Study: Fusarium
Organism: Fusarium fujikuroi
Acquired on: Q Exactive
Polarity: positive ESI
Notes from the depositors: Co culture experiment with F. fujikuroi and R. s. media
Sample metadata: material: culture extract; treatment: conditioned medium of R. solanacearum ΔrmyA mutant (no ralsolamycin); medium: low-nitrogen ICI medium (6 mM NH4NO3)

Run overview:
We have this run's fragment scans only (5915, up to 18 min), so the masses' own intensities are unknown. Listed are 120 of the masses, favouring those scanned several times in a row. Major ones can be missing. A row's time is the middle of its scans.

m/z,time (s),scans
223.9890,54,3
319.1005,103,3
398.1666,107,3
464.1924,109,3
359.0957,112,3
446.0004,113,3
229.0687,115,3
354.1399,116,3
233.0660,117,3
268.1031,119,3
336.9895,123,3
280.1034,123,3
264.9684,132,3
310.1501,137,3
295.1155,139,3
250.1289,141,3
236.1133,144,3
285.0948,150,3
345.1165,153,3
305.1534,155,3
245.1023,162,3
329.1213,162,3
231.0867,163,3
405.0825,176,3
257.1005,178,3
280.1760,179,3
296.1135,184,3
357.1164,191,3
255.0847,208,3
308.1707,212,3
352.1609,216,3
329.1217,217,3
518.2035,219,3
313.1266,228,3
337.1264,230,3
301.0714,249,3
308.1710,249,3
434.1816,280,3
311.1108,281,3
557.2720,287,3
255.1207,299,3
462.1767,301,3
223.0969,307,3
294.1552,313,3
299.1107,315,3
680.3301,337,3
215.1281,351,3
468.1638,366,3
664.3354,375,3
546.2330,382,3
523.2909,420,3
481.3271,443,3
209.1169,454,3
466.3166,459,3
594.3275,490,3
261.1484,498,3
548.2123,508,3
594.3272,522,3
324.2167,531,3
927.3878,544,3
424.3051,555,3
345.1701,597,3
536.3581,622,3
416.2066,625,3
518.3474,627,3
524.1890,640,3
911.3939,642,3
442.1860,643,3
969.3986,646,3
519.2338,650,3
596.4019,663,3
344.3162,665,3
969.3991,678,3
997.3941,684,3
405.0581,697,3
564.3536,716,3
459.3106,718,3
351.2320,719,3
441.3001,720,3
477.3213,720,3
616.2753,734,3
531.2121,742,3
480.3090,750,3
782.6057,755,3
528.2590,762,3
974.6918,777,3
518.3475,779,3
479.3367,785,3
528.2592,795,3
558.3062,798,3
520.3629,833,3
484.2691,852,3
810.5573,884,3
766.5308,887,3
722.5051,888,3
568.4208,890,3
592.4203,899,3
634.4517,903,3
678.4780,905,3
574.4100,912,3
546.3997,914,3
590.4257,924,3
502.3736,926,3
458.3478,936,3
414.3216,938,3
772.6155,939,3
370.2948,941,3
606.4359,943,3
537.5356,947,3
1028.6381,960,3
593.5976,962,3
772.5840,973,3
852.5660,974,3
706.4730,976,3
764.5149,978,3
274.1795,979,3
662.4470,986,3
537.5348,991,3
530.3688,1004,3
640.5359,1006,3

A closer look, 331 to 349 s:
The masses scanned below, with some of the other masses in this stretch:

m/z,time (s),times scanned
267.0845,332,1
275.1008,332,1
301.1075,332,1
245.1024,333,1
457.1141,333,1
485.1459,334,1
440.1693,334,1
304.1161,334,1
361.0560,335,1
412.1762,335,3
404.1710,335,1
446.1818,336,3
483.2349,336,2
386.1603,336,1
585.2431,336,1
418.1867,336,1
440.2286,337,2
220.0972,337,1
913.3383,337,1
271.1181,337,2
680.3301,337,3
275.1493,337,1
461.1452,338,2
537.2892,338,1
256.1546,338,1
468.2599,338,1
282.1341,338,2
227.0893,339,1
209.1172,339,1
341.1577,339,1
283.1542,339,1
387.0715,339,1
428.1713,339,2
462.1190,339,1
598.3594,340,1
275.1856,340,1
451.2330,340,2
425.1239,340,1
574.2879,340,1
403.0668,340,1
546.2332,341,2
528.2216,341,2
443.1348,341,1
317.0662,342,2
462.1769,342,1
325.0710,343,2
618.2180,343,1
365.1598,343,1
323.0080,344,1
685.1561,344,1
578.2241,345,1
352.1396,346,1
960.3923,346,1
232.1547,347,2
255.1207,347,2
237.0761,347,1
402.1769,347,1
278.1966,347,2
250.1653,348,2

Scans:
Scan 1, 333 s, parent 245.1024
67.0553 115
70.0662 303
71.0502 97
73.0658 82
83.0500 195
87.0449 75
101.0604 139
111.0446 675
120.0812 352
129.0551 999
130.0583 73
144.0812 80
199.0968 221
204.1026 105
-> Precursor loses CH2O2 to 199.0968, C6H10O5 to 83.0500. By mass alone: 129.0551 C6H9O3+, 120.0812 C8H10N+, 111.0446 C6H7O2+, 101.0604 C5H9O2+, 83.0500 C5H7O+. Commonly read as 120.0812 (phenylalanine immonium), though other structures fit.

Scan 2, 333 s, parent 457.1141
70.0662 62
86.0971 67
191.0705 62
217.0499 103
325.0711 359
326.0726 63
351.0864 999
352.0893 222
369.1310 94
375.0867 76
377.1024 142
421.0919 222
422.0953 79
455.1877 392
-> By mass alone: 86.0971 C5H12N+.

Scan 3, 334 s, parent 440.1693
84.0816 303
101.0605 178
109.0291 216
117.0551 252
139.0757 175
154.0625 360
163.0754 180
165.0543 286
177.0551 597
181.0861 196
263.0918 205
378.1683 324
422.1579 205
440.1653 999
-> Ranked ion formulas (unconfirmed): C24H26NO7+ 0.84; C22H27NNaO7+ 0.08. The first would be C24H25NO7 as [M+H]+. If C24H26NO7+: assigned product ions: 177.0551 C10H9O3+, 84.0816 C5H10N+.

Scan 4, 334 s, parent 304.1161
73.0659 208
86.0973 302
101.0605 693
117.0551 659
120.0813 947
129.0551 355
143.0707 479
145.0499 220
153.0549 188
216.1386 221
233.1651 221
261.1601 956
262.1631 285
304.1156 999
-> Best ion formula, uncertain: C14H19NNaO5+. This ion alone may not settle the call. (p = 0.71)

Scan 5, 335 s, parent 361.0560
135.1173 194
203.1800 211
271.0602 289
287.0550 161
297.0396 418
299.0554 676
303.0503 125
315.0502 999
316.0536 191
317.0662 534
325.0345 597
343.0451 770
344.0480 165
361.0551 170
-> Assigned ions: 343.0451 C17H11O8+, 315.0502 C16H11O7+. Best ion formula, uncertain: C17H13O9+. (p = 0.79)

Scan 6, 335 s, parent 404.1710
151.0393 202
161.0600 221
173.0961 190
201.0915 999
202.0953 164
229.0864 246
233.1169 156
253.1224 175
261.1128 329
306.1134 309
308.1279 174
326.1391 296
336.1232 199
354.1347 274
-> Reads as calcium adduct ion (CaC15H30N3O7+). (p = 0.61)

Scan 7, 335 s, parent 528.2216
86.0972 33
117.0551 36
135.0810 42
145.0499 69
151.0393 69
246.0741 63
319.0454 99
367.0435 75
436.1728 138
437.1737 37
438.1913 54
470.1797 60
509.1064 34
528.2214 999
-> By mass alone: 135.0810 C9H11O+, 117.0551 C5H9O3+, 86.0972 C5H12N+. Commonly read as 86.0972 (leucine or isoleucine immonium), though other structures fit.

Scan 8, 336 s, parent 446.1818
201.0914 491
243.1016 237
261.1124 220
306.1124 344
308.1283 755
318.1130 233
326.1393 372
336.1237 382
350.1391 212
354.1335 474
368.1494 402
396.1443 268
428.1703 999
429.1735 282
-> Best ion formula, uncertain: C23H28NO8+. (p = 0.79)

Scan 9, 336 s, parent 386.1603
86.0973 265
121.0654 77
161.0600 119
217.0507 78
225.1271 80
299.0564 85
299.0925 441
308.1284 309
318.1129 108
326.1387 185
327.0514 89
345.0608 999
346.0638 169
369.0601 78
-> By mass alone: 121.0654 C8H9O+, 86.0973 C5H12N+. Commonly read as 86.0973 (leucine or isoleucine immonium), though other structures fit.

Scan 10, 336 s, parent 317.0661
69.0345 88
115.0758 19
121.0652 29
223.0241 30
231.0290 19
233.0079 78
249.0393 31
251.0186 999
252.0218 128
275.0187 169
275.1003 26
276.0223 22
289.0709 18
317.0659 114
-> Ranked ion formulas (unconfirmed): C16H13O7+ 0.50.

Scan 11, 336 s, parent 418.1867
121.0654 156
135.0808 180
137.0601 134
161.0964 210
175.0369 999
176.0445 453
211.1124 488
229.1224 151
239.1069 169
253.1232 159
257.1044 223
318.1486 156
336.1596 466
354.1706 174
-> Reads as calcium adduct ion (CaC17H31N4O4Na+). (p = 0.61)

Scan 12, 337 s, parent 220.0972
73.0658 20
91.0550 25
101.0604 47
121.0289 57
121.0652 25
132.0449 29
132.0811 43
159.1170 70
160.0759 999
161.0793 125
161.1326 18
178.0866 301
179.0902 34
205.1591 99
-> Fragments: 178.0866 C10H12NO2+, 160.0759 C10H10NO+, 132.0811 C9H10N+, 121.0289 C7H5O2+, 101.0604 C5H9O2+. The ion is C12H14NO3+. (p = 1.00)

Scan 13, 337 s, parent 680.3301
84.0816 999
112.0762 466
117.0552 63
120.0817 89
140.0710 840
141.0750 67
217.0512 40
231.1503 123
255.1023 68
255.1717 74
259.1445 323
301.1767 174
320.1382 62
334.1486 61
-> By mass alone: 140.0710 C7H10NO2+, 120.0817 C8H10N+, 117.0552 C5H9O3+, 112.0762 C6H10NO+, 84.0816 C5H10N+. Commonly read as 84.0816 (lysine or pipecolate immonium), though other structures fit.

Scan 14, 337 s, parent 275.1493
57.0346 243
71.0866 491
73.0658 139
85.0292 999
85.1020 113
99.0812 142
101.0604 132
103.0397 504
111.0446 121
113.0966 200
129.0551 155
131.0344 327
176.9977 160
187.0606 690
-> Precursor loses C6H10O5 to 113.0966. By mass alone: 129.0551 C6H9O3+, 113.0966 C7H13O+, 103.0397 C4H7O3+, 99.0812 C6H11O+, 85.0292 C4H5O2+.

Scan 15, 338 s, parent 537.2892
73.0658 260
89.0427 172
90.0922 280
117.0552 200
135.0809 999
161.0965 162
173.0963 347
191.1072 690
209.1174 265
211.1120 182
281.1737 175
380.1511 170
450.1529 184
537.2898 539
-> By mass alone: 135.0809 C9H11O+, 117.0552 C5H9O3+, 90.0922 C4H12NO+.

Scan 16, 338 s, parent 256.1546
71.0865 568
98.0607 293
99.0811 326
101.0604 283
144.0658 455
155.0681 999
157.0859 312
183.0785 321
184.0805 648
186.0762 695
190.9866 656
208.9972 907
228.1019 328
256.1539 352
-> By mass alone: 144.0658 C6H10NO3+, 101.0604 C5H9O2+, 99.0811 C6H11O+, 98.0607 C5H8NO+.

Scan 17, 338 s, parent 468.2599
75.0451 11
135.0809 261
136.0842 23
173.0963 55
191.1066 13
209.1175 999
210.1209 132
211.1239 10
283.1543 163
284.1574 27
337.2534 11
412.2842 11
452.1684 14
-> [M+NH4]+ of C24H34O8, probably CC(C)(c1ccc(OCC(O)CO)cc1)c1ccc(OCC(O)COCC(O)CO)cc1. (p = 0.73). Likely class: Benzene and substituted derivatives.
Ranked candidates for C24H34O8 [M+NH4]+:
  73% CC(C)(c1ccc(OCC(O)CO)cc1)c1ccc(OCC(O)COCC(O)CO)cc1
  27% none of these

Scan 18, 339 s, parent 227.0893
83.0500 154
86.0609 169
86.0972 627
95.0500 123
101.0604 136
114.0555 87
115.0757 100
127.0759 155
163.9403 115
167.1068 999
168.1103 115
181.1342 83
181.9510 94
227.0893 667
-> By mass alone: 127.0759 C7H11O2+, 115.0757 C6H11O2+, 101.0604 C5H9O2+, 86.0609 C4H8NO+, 83.0500 C5H7O+.

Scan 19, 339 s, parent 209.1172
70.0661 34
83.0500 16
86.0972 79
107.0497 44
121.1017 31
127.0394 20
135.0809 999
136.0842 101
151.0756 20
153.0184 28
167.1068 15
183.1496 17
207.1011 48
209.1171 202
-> Assigned ions: 135.0809 C9H11O+, 107.0497 C7H7O+. The ion is C12H17O3+. (p = 0.99)

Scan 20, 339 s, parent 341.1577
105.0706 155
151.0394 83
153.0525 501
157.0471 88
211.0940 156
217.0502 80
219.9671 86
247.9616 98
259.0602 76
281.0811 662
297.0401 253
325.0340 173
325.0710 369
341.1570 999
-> By mass alone: 105.0706 C8H9+.

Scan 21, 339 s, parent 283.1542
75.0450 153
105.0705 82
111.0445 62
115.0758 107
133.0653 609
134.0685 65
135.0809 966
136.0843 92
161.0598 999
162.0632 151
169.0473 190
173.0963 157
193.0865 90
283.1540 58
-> Assigned ions: 135.0809 C9H11O+, 133.0653 C9H9O+. Ion C15H23O5+, likely [M+H]+ of C15H22O5; structure open. (p = 0.77)

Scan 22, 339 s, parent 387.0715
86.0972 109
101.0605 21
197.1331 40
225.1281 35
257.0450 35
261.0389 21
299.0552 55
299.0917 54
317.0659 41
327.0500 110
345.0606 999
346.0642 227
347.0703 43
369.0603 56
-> Assigned ions: 369.0603 C19H13O8+, 345.0606 C17H13O8+, 327.0500 C17H11O7+. The ion is best explained as C19H15O9+.

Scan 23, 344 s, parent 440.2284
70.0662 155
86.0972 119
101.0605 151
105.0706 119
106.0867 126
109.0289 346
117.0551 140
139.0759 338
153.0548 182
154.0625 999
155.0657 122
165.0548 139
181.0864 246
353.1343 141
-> Ranked ion formulas (unconfirmed): C22H34NO8+ 0.44. By mass alone: 117.0551 C5H9O3+, 109.0289 C6H5O2+, 106.0867 C4H12NO2+, 105.0706 C8H9+, 101.0605 C5H9O2+.

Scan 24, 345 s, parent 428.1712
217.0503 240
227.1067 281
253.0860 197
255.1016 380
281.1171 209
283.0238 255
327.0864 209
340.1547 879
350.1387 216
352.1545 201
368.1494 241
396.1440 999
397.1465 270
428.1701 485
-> Reads as metal adduct ion. (p = 0.61)

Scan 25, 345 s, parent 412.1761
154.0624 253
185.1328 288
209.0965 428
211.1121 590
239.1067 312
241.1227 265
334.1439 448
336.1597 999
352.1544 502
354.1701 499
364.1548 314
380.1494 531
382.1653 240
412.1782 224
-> Reads as metal adduct ion. (p = 0.59)

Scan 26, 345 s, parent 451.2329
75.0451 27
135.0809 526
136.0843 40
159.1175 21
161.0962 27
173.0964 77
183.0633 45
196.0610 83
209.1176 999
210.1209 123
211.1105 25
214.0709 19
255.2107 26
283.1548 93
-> Comes out with scan 17, and the two masses fit one molecule, C24H34O8, as [M+NH4]+ there and [M+H]+ here. Assigned product ions: 283.1548 C15H23O5+, 209.1176 C12H17O3+, 173.0964 C12H13O+, 135.0809 C9H11O+. [M+H]+ of C24H34O8, probably CC(C)(c1ccc(OCC(O)CO)cc1)c1ccc(OCC(O)COCC(O)CO)cc1. (p = 0.78). Likely class: Benzene and substituted derivatives.
Ranked candidates for C24H34O8 [M+H]+:
  78% CC(C)(c1ccc(OCC(O)CO)cc1)c1ccc(OCC(O)COCC(O)CO)cc1
  22% none of these

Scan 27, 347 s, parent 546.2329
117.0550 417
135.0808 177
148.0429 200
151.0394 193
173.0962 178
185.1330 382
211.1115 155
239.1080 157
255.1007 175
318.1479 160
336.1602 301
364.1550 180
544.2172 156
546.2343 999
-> Assigned ions: 185.1330 C14H17+, 117.0550 C5H9O3+. Best ion formula, uncertain: C28H36NO10+. (p = 0.65)

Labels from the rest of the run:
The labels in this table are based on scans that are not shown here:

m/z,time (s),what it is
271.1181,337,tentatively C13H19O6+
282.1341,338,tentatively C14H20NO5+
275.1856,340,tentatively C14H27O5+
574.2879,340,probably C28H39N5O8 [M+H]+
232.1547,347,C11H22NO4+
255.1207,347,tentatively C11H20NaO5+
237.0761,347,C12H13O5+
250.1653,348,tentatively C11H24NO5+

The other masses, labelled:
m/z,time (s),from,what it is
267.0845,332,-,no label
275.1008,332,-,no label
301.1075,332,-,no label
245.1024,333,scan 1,no label
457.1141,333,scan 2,no label
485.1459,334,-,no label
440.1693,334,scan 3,no label
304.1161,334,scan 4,tentatively C14H19NNaO5+
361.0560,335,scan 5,tentatively C17H13O9+
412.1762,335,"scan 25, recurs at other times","probably a metal adduct ion (perhaps background, or a peak's tail)"
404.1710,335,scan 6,probably a calcium adduct ion
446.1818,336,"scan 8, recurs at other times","tentatively C23H28NO8+ (perhaps background, or a peak's tail)"
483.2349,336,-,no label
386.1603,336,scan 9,no label
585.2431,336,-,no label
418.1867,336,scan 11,probably a calcium adduct ion
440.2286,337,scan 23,no label
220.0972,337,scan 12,C12H14NO3+
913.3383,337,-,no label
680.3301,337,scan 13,no label
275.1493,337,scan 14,no label
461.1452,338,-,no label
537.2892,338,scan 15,no label
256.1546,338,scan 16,no label
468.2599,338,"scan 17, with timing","probably [M+NH4]+ of the molecule that gives 451.2330 (C24H34O8), usually a lab contaminant"
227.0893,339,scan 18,no label
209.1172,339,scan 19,C12H17O3+
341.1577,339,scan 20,no label
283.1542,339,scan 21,probably C15H22O5 [M+H]+
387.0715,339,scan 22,C19H15O9+
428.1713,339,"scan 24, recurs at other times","probably a metal adduct ion (perhaps background, or a peak's tail)"
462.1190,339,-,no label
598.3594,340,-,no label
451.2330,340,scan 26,"likely CC(C)(c1ccc(OCC(O)CO)cc1)c1ccc(OCC(O)COCC(O)CO)cc1, C24H34O8 [M+H]+, usually a lab contaminant"
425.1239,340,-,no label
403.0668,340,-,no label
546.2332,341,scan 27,tentatively C28H36NO10+
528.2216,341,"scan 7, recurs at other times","no label (perhaps background, or a peak's tail)"
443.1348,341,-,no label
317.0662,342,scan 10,no label
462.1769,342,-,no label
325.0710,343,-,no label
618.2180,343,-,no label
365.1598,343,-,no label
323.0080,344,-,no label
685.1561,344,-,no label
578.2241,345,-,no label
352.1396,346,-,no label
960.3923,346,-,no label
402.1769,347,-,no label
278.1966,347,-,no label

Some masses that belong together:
- At 340 s, 2 masses probably come from one molecule, likely CC(C)(c1ccc(OCC(O)CO)cc1)c1ccc(OCC(O)COCC(O)CO)cc1 (C24H34O8), usually a lab contaminant: 451.2330 [M+H]+ and 468.2599 [M+NH4]+.